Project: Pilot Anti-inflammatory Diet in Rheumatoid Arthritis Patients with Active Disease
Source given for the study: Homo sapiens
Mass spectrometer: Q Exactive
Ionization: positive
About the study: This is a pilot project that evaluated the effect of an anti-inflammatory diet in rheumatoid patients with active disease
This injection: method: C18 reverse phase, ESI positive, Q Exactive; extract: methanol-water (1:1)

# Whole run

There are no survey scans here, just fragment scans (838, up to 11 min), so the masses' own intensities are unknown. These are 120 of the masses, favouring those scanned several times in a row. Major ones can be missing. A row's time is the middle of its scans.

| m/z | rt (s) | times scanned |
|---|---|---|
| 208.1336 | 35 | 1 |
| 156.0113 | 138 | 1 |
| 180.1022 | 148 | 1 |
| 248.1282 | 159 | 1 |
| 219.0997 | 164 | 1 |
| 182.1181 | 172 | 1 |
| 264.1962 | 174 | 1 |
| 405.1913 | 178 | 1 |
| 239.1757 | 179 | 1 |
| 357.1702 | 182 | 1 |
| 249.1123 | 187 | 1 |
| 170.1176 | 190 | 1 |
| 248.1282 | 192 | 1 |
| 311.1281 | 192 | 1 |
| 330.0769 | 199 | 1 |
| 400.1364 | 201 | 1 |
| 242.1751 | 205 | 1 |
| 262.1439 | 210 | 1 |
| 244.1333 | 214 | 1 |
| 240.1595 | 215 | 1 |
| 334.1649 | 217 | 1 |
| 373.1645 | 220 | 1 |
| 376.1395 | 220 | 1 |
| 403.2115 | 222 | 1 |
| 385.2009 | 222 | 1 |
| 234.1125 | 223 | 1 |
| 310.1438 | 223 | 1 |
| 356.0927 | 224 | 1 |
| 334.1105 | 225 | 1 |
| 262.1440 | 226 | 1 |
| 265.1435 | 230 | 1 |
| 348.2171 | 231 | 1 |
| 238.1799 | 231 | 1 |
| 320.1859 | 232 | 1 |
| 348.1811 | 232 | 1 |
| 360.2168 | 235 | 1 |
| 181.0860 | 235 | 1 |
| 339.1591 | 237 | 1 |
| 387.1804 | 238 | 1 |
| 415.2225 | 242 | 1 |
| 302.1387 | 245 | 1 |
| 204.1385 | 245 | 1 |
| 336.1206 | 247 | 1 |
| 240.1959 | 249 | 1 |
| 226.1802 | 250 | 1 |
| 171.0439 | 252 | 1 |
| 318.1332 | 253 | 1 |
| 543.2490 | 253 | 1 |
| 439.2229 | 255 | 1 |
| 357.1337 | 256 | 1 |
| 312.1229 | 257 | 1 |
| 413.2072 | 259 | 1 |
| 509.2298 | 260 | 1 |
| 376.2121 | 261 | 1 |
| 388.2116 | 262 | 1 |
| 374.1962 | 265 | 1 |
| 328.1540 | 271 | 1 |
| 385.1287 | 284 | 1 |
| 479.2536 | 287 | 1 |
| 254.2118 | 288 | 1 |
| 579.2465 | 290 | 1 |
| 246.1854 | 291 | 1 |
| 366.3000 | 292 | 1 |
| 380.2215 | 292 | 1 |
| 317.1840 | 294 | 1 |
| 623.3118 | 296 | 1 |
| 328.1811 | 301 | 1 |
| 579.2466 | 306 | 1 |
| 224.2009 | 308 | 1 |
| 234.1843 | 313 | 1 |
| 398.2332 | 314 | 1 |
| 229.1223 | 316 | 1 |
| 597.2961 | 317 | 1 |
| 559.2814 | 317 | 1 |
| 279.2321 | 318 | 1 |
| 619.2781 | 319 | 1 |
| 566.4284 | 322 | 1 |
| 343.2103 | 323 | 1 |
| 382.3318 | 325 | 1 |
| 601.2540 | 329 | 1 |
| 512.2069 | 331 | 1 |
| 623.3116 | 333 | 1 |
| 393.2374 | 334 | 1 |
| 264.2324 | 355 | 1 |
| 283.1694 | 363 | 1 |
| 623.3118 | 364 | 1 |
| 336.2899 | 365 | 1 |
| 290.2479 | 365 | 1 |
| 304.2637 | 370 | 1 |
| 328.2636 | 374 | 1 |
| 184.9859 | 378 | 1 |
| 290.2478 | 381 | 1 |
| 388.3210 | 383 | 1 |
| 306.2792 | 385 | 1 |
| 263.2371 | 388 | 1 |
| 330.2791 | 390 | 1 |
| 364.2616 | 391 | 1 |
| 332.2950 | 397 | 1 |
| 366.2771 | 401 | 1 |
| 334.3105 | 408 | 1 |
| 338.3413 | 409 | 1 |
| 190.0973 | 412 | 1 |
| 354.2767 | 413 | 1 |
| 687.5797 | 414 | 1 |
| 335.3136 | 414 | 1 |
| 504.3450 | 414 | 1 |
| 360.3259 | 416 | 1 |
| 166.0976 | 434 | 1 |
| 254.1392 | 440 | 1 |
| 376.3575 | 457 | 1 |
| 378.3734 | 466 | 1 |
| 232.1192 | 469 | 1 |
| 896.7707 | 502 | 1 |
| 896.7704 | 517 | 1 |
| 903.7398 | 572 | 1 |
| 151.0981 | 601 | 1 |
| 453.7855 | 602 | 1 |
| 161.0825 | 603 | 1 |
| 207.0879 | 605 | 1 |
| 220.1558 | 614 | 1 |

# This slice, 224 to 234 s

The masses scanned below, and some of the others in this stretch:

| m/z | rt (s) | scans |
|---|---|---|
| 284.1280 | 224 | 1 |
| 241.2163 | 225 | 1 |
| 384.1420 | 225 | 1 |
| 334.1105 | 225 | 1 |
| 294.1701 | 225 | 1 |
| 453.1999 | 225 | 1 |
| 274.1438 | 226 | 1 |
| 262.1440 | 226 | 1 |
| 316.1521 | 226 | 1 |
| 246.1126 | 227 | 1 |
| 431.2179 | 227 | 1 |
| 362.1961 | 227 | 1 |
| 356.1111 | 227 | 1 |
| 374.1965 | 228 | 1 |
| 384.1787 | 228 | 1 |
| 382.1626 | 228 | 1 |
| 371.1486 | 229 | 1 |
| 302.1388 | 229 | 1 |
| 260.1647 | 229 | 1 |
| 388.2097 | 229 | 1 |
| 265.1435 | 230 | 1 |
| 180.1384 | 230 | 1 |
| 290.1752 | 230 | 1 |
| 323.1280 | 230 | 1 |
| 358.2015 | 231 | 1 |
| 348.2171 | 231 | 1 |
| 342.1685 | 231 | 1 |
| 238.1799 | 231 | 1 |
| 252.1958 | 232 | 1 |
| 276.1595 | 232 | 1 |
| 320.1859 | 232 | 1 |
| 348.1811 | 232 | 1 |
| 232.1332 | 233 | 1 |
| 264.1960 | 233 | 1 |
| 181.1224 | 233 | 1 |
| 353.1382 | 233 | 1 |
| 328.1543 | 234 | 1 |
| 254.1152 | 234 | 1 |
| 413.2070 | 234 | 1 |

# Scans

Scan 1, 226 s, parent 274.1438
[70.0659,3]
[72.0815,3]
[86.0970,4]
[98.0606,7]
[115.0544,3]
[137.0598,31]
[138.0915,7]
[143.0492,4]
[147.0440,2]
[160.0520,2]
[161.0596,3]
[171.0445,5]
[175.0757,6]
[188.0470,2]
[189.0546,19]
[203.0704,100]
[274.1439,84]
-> Composition C16H20NO3+; not identified further. (p = 1.00). Class: Phenols.
Peak formulas, by exact mass:
98.0606 = C5H8NO+
137.0598 = C8H9O2+
138.0915 = C8H12NO+
143.0492 = C10H7O+
171.0445 = C11H7O2+
175.0757 = C11H11O2+ loss of C5H9NO
189.0546 = C11H9O3+ loss of C5H11N
203.0704 = C12H11O3+ loss of C4H9N
274.1439 = C16H20NO3+ (precursor)

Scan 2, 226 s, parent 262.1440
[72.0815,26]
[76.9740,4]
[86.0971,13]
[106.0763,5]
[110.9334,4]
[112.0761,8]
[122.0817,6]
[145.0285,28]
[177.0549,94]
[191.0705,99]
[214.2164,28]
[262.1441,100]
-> Composition C15H20NO3+; not identified further. (p = 0.98). Class: Cinnamic acids and derivatives.
Peak formulas, by exact mass:
72.0815 = C4H10N+
86.0971 = C5H12N+
112.0761 = C6H10NO+
122.0817 = C4H12NO3+
145.0285 = C9H5O2+
177.0549 = C10H9O3+ loss of C5H11N
191.0705 = C11H11O3+ loss of C4H9N
262.1441 = C15H20NO3+ (precursor)

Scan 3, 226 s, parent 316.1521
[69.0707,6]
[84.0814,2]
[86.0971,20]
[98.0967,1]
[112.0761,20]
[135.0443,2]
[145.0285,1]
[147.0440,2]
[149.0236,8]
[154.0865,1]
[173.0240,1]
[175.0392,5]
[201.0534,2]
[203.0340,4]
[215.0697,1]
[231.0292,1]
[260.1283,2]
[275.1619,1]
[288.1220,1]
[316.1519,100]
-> Ion C16H23NNaO4+, likely [M+Na]+ of C16H23NO4; structure open. (p = 0.83). Class: Benzodioxoles. Another ion of the same compound would help confirm this.
Peak formulas, by exact mass:
69.0707 = C5H9+
84.0814 = C5H10N+
86.0971 = C5H12N+
112.0761 = C6H10NO+
135.0443 = C8H7O2+
145.0285 = C9H5O2+
147.0440 = C9H7O2+
149.0236 = C8H5O3+
175.0392 = C10H7O3+
201.0534 = C10H10NaO3+
260.1283 = C15H18NO3+
288.1220 = C14H19NNaO4+ loss of C2H4
316.1519 = C16H23NNaO4+ (precursor)

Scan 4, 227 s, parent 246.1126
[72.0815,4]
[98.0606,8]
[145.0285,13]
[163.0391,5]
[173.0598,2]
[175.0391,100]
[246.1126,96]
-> Composition C14H16NO3+; not identified further. (p = 1.00). Class: Benzodioxoles.
Peak formulas, by exact mass:
72.0815 = C4H10N+
98.0606 = C5H8NO+
145.0285 = C9H5O2+
163.0391 = C9H7O3+ loss of C5H9N
175.0391 = C10H7O3+ loss of C4H9N
246.1126 = C14H16NO3+ (precursor)

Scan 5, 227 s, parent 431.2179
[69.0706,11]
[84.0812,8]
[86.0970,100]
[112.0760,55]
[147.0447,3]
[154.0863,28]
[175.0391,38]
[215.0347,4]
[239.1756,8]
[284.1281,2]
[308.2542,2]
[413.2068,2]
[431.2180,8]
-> Tentative composition C23H31N2O6+. (p = 0.75).
Peak formulas, by exact mass:
69.0706 = C5H9+
84.0812 = C5H10N+
86.0970 = C5H12N+
112.0760 = C6H10NO+
154.0863 = C8H12NO2+
175.0391 = C10H7O3+
215.0347 = C12H7O4+
239.1756 = C13H23N2O2+
431.2180 = C23H31N2O6+ (precursor)

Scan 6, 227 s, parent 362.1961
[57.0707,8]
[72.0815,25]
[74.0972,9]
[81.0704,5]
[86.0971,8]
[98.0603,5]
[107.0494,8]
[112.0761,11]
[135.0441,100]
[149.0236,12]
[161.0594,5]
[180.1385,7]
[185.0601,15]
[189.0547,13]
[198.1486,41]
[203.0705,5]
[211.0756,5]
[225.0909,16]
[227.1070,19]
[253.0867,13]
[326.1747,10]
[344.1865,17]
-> Ion C20H28NO5+, likely [M+H]+ of C20H27NO5; structure open. (p = 0.97). Class: Benzodioxoles.
Candidates for C20H27NO5 [M+H]+, with the chance of each:
CC(C)CNC(=O)C=CCCCC(O)C1OC1c1ccc2c(c1)OCO2 (in silico), p=14%
CC(C)CNC(=O)C=CC=CCCC(O)C(O)c1ccc2c(c1)OCO2 (in silico), p=5%
something else, p=81%
Peak formulas, by exact mass:
57.0707 = C4H9+
72.0815 = C4H10N+
74.0972 = C4H12N+
81.0704 = C6H9+
86.0971 = C5H12N+
98.0603 = C5H8NO+
107.0494 = C7H7O+
112.0761 = C6H10NO+
135.0441 = C8H7O2+
149.0236 = C8H5O3+
161.0594 = C10H9O2+
180.1385 = C11H18NO+
185.0601 = C12H9O2+
189.0547 = C11H9O3+
198.1486 = C11H20NO2+
203.0705 = C12H11O3+
227.1070 = C15H15O2+
326.1747 = C20H24NO3+ loss of 2 H2O
344.1865 = C20H26NO4+ loss of H2O

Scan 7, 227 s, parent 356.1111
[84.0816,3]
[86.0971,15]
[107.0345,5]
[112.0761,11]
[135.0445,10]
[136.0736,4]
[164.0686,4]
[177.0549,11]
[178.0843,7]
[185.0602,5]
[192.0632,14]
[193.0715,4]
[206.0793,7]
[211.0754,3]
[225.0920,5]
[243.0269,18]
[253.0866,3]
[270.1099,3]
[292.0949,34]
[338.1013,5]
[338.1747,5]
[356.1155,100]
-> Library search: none. Candidate ion formulas, none certain: C12H23NO9P+ 0.65; C17H19NNaO6+ 0.29. Top candidate: [M+H]+ of C12H22NO9P. Under C12H23NO9P+: fragment formulas: 338.1013 C12H21NO8P+, 292.0949 C11H19NO6P+, 270.1099 C9H21NO6P+, 243.0269 C6H12O8P+, 193.0715 C7H13O6+, 185.0602 C12H9O2+, 177.0549 C10H9O3+, 135.0445 C8H7O2+, 112.0761 C6H10NO+, 107.0345 C3H7O4+, 86.0971 C5H12N+, 84.0816 C5H10N+. Mass differences fit H2O to 338.1013, CH2O2 + H2O to 292.0949.

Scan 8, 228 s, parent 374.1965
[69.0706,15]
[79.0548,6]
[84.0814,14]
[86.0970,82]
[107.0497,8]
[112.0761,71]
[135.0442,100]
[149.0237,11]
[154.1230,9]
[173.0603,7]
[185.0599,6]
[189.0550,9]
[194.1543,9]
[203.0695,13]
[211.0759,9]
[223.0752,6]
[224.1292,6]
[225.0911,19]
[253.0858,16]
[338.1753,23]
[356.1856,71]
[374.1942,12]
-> [M+H]+ of C21H27NO5; best candidate, uncertain: O=C(C=CC=CCCC(O)C(O)c1ccc2c(c1)OCO2)N1CCCCC1. (p = 0.52). Class: Benzodioxoles.
Candidates for C21H27NO5 [M+H]+, with the chance of each:
O=C(C=CC=CCCC(O)C(O)c1ccc2c(c1)OCO2)N1CCCCC1, p=52%
something else, p=48%
Peak formulas, by exact mass:
69.0706 = C5H9+
79.0548 = C6H7+
84.0814 = C5H10N+
86.0970 = C5H12N+
107.0497 = C7H7O+
112.0761 = C6H10NO+
135.0442 = C8H7O2+
149.0237 = C8H5O3+
154.1230 = C9H16NO+
173.0603 = C11H9O2+
185.0599 = C12H9O2+
189.0550 = C11H9O3+
194.1543 = C12H20NO+
211.0759 = C14H11O2+
224.1292 = C12H18NO3+
225.0911 = C15H13O2+
338.1753 = C21H24NO3+ loss of 2 H2O
356.1856 = C21H26NO4+ loss of H2O
374.1942 = C21H28NO5+ (precursor)

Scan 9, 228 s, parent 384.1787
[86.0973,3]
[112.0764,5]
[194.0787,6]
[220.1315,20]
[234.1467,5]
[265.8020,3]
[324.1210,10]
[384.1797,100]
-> Comes out with scan 6, and together they fit one molecule, C20H27NO5, as [M+H]+ there and [M+Na]+ here. So this ion is probably C20H27NNaO5+.
Candidates for C20H27NO5 [M+Na]+, with the chance of each:
Carbocromen, CCOC(=O)COc1ccc2c(C)c(CCN(CC)CC)c(=O)oc2c1, p=15%
something else, p=85%
Peak formulas, by exact mass:
86.0973 = C5H12N+
112.0764 = C6H10NO+
194.0787 = C8H13NNaO3+
220.1315 = C11H19NNaO2+
234.1467 = C12H21NNaO2+
324.1210 = C17H19NNaO4+ loss of C3H8O
384.1797 = C20H27NNaO5+ (precursor)

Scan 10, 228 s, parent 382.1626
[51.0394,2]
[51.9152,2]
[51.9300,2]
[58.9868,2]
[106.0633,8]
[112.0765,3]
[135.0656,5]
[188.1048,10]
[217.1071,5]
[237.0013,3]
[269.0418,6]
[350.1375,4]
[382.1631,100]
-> Tentative composition C20H25NNaO5+. (p = 0.66).
Peak formulas, by exact mass:
106.0633 = C5H9NNa+
112.0765 = C6H10NO+
135.0656 = C5H11O4+
188.1048 = C10H15NNaO+
217.1071 = C10H17O5+
269.0418 = C13H10NaO5+
350.1375 = C19H21NNaO4+ loss of CH4O
382.1631 = C20H25NNaO5+ (precursor)

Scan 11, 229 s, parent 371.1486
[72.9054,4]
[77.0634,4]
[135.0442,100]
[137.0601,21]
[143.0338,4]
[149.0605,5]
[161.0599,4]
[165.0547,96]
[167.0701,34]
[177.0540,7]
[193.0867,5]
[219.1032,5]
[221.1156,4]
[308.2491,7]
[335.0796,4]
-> Composition C21H23O6+; not identified further. (p = 1.00).
Peak formulas, by exact mass:
135.0442 = C8H7O2+
137.0601 = C8H9O2+
149.0605 = C9H9O2+
161.0599 = C10H9O2+
165.0547 = C9H9O3+
167.0701 = C9H11O3+
193.0867 = C11H13O3+

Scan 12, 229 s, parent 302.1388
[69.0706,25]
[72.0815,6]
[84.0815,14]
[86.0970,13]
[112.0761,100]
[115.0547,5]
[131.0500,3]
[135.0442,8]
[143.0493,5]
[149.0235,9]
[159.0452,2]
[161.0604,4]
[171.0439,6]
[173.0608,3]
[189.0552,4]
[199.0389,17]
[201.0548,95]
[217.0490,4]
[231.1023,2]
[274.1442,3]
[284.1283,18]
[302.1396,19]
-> Ion C17H20NO4+, likely [M+H]+ of C17H19NO4; structure open. (p = 0.91). Class: Benzodioxoles.
Candidates for C17H19NO4 [M+H]+, with the chance of each:
O=C(C1OC1C=Cc1ccc2c(c1)OCO2)N1CCCCC1, p=39%
O=C(C=CC1OC1c1ccc2c(c1)OCO2)N1CCCCC1 (in silico), p=7%
something else, p=54%
Peak formulas, by exact mass:
69.0706 = C5H9+
72.0815 = C4H10N+
84.0815 = C5H10N+
86.0970 = C5H12N+
112.0761 = C6H10NO+
115.0547 = C9H7+
135.0442 = C8H7O2+
143.0493 = C10H7O+
149.0235 = C8H5O3+
161.0604 = C10H9O2+
171.0439 = C11H7O2+
189.0552 = C11H9O3+
199.0389 = C12H7O3+
201.0548 = C12H9O3+
217.0490 = C12H9O4+ loss of C5H11N
284.1283 = C17H18NO3+ loss of H2O
302.1396 = C17H20NO4+ (precursor)

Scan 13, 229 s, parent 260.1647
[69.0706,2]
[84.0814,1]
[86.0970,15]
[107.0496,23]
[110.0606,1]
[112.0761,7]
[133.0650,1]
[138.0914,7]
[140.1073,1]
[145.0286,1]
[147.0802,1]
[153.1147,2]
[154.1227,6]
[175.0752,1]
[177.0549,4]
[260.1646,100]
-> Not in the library, but it fragments like Piperanine (O=C(C=CCCc1ccc2c(c1)OCO2)N1CCCCC1) offset by -27.9949 = -CO. Ion C16H22NO2+, neutral C16H21NO2. The link is tentative.
Peak formulas, by exact mass:
69.0706 = C5H9+
84.0814 = C5H10N+
86.0970 = C5H12N+
107.0496 = C7H7O+
112.0761 = C6H10NO+
133.0650 = C9H9O+
138.0914 = C8H12NO+
140.1073 = C8H14NO+
147.0802 = C10H11O+
175.0752 = C11H11O2+ loss of C5H11N
260.1646 = C16H22NO2+ (precursor)

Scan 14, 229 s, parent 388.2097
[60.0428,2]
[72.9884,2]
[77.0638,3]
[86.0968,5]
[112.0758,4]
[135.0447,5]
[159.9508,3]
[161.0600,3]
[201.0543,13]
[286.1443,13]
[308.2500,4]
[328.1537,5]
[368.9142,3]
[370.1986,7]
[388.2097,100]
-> Tentative composition C20H31NNaO5+. (p = 0.74).
Peak formulas, by exact mass:
86.0968 = C5H12N+
112.0758 = C6H10NO+
135.0447 = C8H7O2+
161.0600 = C10H9O2+
201.0543 = C12H9O3+
286.1443 = C17H20NO3+
328.1537 = C17H23NNaO4+ loss of C3H8O
370.1986 = C20H29NNaO4+ loss of H2O
388.2097 = C20H31NNaO5+ (precursor)

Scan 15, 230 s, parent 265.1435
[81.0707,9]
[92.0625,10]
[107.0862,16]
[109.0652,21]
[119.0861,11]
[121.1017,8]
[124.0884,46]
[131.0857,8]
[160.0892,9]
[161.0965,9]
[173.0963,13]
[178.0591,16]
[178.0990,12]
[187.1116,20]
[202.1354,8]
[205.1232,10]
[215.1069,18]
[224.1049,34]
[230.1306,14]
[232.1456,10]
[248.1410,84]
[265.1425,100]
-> Composition C15H21O4+; not identified further. (p = 1.00).
Peak formulas, by exact mass:
81.0707 = C6H9+
92.0625 = C7H8+•
107.0862 = C8H11+
109.0652 = C7H9O+
119.0861 = C9H11+
121.1017 = C9H13+
131.0857 = C10H11+
160.0892 = C11H12O+•
161.0965 = C11H13O+
173.0963 = C12H13O+ loss of C3H8O3
178.0990 = C11H14O2+•
187.1116 = C13H15O+ loss of C2H6O3
205.1232 = C13H17O2+ loss of C2H4O2
215.1069 = C14H15O2+
224.1049 = C12H16O4+•
230.1306 = C15H18O2+•
248.1410 = C15H20O3+•
265.1425 = C15H21O4+ (precursor)

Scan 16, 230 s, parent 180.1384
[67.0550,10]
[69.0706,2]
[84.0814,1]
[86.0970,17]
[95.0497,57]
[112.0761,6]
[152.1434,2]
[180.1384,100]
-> Composition C11H18NO+; not identified further. (p = 0.99).
Peak formulas, by exact mass:
67.0550 = C5H7+
86.0970 = C5H12N+ loss of C6H6O
95.0497 = C6H7O+ loss of C5H11N
112.0761 = C6H10NO+ loss of C5H8
180.1384 = C11H18NO+ (precursor)

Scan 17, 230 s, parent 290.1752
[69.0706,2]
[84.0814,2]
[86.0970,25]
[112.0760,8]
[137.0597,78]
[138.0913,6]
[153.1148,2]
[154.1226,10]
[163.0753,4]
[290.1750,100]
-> Composition C17H24NO3+; not identified further. (p = 0.99). Class: Phenols.
Peak formulas, by exact mass:
86.0970 = C5H12N+
112.0760 = C6H10NO+
137.0597 = C8H9O2+
138.0913 = C8H12NO+
154.1226 = C9H16NO+
163.0753 = C10H11O2+
290.1750 = C17H24NO3+ (precursor)

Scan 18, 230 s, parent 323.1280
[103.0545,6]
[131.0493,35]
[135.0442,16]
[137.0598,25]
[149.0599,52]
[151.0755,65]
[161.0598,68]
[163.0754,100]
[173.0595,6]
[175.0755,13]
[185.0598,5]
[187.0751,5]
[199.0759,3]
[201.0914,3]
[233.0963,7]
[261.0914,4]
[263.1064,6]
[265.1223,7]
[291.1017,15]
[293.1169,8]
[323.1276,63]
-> Composition C20H19O4+; not identified further. (p = 1.00).
Peak formulas, by exact mass:
103.0545 = C8H7+
131.0493 = C9H7O+
135.0442 = C8H7O2+
137.0598 = C8H9O2+
149.0599 = C9H9O2+
151.0755 = C9H11O2+
161.0598 = C10H9O2+
163.0754 = C10H11O2+
173.0595 = C11H9O2+
175.0755 = C11H11O2+
185.0598 = C12H9O2+
187.0751 = C12H11O2+
233.0963 = C17H13O+ loss of C3H6O3
263.1064 = C18H15O2+ loss of C2H4O2
265.1223 = C18H17O2+ loss of C2H2O2
291.1017 = C19H15O3+ loss of CH4O
293.1169 = C19H17O3+ loss of CH2O
323.1276 = C20H19O4+ (precursor)

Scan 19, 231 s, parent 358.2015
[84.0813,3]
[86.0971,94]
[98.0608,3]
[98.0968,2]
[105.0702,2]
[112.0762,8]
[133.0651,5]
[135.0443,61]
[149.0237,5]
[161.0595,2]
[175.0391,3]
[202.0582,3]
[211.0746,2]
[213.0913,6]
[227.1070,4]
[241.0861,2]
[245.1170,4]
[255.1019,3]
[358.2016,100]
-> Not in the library, but it fragments like piperettine (O=C(CCCCC=Cc1ccc2c(c1)OCO2)N1CCCCC1) offset by +42.0106 = +C2H2O. That gives C21H27NO4 ([M+H]+). Treat the relationship as a lead only.
Peak formulas, by exact mass:
84.0813 = C5H10N+
86.0971 = C5H12N+
98.0968 = C6H12N+
112.0762 = C6H10NO+
135.0443 = C8H7O2+
213.0913 = C14H13O2+
245.1170 = C15H17O3+
255.1019 = C16H15O3+
358.2016 = C21H28NO4+ (precursor)

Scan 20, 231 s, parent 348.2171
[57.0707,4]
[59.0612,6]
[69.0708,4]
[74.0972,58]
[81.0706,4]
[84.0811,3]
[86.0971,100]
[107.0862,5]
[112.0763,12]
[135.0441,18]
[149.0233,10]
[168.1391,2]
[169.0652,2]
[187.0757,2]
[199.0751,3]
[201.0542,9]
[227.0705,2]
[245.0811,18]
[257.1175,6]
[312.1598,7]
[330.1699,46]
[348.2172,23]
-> Tentative composition C20H30NO4+. (p = 0.89).
Peak formulas, by exact mass:
57.0707 = C4H9+
74.0972 = C4H12N+
86.0971 = C5H12N+
107.0862 = C8H11+
112.0763 = C6H10NO+
135.0441 = C8H7O2+
149.0233 = C8H5O3+
348.2172 = C20H30NO4+ (precursor)

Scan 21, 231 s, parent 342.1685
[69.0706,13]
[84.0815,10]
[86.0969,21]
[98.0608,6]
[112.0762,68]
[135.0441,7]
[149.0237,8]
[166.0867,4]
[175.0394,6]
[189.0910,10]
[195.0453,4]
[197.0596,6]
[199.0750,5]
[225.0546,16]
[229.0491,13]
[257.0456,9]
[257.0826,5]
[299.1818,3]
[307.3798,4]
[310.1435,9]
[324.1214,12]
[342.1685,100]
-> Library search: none. Candidate ion formulas, none certain: C13H29NO7P+ 0.10. Mass differences fit CH4O to 310.1435. Low-mass fragments fit 166.0867 C9H12NO2+, 112.0762 C6H10NO+, 86.0969 C5H12N+, 84.0815 C5H10N+, 69.0706 C5H9+. Often a marker: 86.0969 (leucine or isoleucine immonium); isomers are possible.

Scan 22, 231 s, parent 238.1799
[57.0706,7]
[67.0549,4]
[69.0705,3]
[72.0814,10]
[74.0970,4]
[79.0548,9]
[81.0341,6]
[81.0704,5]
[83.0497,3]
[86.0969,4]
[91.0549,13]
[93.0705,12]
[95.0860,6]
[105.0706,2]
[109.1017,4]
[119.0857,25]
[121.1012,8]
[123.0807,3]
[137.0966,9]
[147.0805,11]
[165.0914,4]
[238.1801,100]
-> Ion C14H24NO2+, likely [M+H]+ of C14H23NO2; structure open. (p = 0.70).
Peak formulas, by exact mass:
57.0706 = C4H9+
67.0549 = C5H7+
69.0705 = C5H9+
72.0814 = C4H10N+
74.0970 = C4H12N+
79.0548 = C6H7+
81.0341 = C5H5O+
81.0704 = C6H9+
83.0497 = C5H7O+
86.0969 = C5H12N+
91.0549 = C7H7+
93.0705 = C7H9+
95.0860 = C7H11+
105.0706 = C8H9+
109.1017 = C8H13+
119.0857 = C9H11+
121.1012 = C9H13+
123.0807 = C8H11O+
137.0966 = C9H13O+
165.0914 = C10H13O2+ loss of C4H11N
238.1801 = C14H24NO2+ (precursor)

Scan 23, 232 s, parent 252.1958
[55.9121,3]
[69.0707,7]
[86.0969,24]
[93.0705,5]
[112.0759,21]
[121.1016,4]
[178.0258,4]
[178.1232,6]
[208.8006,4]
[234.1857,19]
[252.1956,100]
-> Composition C15H26NO2+; not identified further. (p = 0.99).
Peak formulas, by exact mass:
69.0707 = C5H9+
86.0969 = C5H12N+
93.0705 = C7H9+
112.0759 = C6H10NO+
121.1016 = C9H13+
178.1232 = C11H16NO+ loss of C4H10O
234.1857 = C15H24NO+ loss of H2O
252.1956 = C15H26NO2+ (precursor)

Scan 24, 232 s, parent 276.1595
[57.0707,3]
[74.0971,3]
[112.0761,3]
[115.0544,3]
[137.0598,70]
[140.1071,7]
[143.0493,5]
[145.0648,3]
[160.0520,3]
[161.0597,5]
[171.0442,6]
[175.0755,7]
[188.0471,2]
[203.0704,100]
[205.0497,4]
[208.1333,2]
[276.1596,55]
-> Composition C16H22NO3+; not identified further. (p = 1.00). Class: Phenols.
Peak formulas, by exact mass:
137.0598 = C8H9O2+
140.1071 = C8H14NO+
143.0493 = C10H7O+
161.0597 = C10H9O2+
175.0755 = C11H11O2+
203.0704 = C12H11O3+ loss of C4H11N
276.1596 = C16H22NO3+ (precursor)

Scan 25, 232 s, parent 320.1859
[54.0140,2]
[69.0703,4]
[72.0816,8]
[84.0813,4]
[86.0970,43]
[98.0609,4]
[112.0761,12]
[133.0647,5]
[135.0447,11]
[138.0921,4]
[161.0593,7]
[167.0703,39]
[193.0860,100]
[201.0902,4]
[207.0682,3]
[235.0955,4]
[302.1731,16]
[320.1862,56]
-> Ion C18H26NO4+, likely [M+H]+ of C18H25NO4; structure open. (p = 0.71).
Peak formulas, by exact mass:
72.0816 = C4H10N+
84.0813 = C5H10N+
86.0970 = C5H12N+
112.0761 = C6H10NO+
133.0647 = C9H9O+
135.0447 = C8H7O2+
161.0593 = C10H9O2+
167.0703 = C9H11O3+
193.0860 = C11H13O3+
320.1862 = C18H26NO4+ (precursor)

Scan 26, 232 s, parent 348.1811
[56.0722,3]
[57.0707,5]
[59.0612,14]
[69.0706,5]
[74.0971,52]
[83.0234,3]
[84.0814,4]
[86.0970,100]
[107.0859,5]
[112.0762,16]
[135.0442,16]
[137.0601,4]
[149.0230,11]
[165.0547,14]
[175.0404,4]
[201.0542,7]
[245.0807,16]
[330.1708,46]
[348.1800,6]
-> Tentative composition C19H26NO5+. (p = 0.74).
Peak formulas, by exact mass:
57.0707 = C4H9+
69.0706 = C5H9+
74.0971 = C4H12N+
84.0814 = C5H10N+
86.0970 = C5H12N+
107.0859 = C8H11+
112.0762 = C6H10NO+
135.0442 = C8H7O2+
137.0601 = C8H9O2+
149.0230 = C8H5O3+
165.0547 = C9H9O3+
201.0542 = C12H9O3+
245.0807 = C14H13O4+
330.1708 = C19H24NO4+ loss of H2O
348.1800 = C19H26NO5+ (precursor)

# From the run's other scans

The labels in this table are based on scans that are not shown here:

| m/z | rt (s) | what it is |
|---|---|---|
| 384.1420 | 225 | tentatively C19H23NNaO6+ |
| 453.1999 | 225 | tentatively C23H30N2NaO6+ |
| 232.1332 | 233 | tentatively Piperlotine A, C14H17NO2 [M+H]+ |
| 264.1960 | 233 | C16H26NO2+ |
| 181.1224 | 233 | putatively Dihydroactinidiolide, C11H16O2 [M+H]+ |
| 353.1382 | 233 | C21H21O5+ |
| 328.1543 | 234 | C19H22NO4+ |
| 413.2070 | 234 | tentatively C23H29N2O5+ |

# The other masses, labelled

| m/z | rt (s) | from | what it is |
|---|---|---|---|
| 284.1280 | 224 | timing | probably [M+H-H2O]+ of the molecule that gives 302.1388 (C17H19NO4) |
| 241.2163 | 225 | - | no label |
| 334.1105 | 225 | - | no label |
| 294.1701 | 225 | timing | probably [M+H]+ of the molecule that gives 316.1521 (C16H23NO4) |
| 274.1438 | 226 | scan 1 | C16H20NO3+ |
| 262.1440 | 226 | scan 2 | C15H20NO3+ |
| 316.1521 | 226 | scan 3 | probably C16H23NO4 [M+Na]+ |
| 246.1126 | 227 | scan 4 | C14H16NO3+ |
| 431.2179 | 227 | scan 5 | tentatively C23H31N2O6+ |
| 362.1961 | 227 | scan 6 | probably C20H27NO5 [M+H]+ |
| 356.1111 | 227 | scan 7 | no label |
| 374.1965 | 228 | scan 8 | tentatively O=C(C=CC=CCCC(O)C(O)c1ccc2c(c1)OCO2)N1CCCCC1, C21H27NO5 [M+H]+ |
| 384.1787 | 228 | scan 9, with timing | probably [M+Na]+ of the molecule that gives 362.1961 (C20H27NO5) |
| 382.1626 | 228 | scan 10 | tentatively C20H25NNaO5+ |
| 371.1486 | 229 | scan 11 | C21H23O6+ |
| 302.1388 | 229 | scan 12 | probably C17H19NO4 [M+H]+ |
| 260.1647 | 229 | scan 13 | C16H22NO2+ |
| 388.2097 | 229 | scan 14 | tentatively C20H31NNaO5+ |
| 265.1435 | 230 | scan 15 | C15H21O4+ |
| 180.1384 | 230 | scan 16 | C11H18NO+ |
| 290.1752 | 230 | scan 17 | C17H24NO3+ |
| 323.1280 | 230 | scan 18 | C20H19O4+ |
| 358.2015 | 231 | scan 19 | probably C21H27NO4 [M+H]+ |
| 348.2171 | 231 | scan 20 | tentatively C20H30NO4+ |
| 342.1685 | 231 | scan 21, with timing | probably [M+Na]+ of the molecule that gives 320.1859 (C18H25NO4) |
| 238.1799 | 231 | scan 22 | probably C14H23NO2 [M+H]+ |
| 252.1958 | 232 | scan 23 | C15H26NO2+ |
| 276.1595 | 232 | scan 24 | C16H22NO3+ |
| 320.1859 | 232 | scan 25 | probably C18H25NO4 [M+H]+ |
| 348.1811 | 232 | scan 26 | tentatively C19H26NO5+ |
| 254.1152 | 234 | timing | probably [M+Na]+ of the molecule that gives 232.1332 (tentatively Piperlotine A) |

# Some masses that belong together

- At 226 s, 2 masses probably come from one molecule, C16H23NO4: 316.1521 [M+Na]+ and 294.1701 [M+H]+.
- At 227 s, 2 masses probably come from one molecule, C20H27NO5: 362.1961 [M+H]+ and 384.1787 [M+Na]+.
- At 229 s, 2 masses probably come from one molecule, C17H19NO4: 302.1388 [M+H]+ and 284.1280 [M+H-H2O]+.
- At 232 s, 2 masses probably come from one molecule, C18H25NO4: 320.1859 [M+H]+ and 342.1685 [M+Na]+.
- At 233 s, 2 masses probably come from one molecule, tentatively Piperlotine A (C14H17NO2): 232.1332 [M+H]+ and 254.1152 [M+Na]+.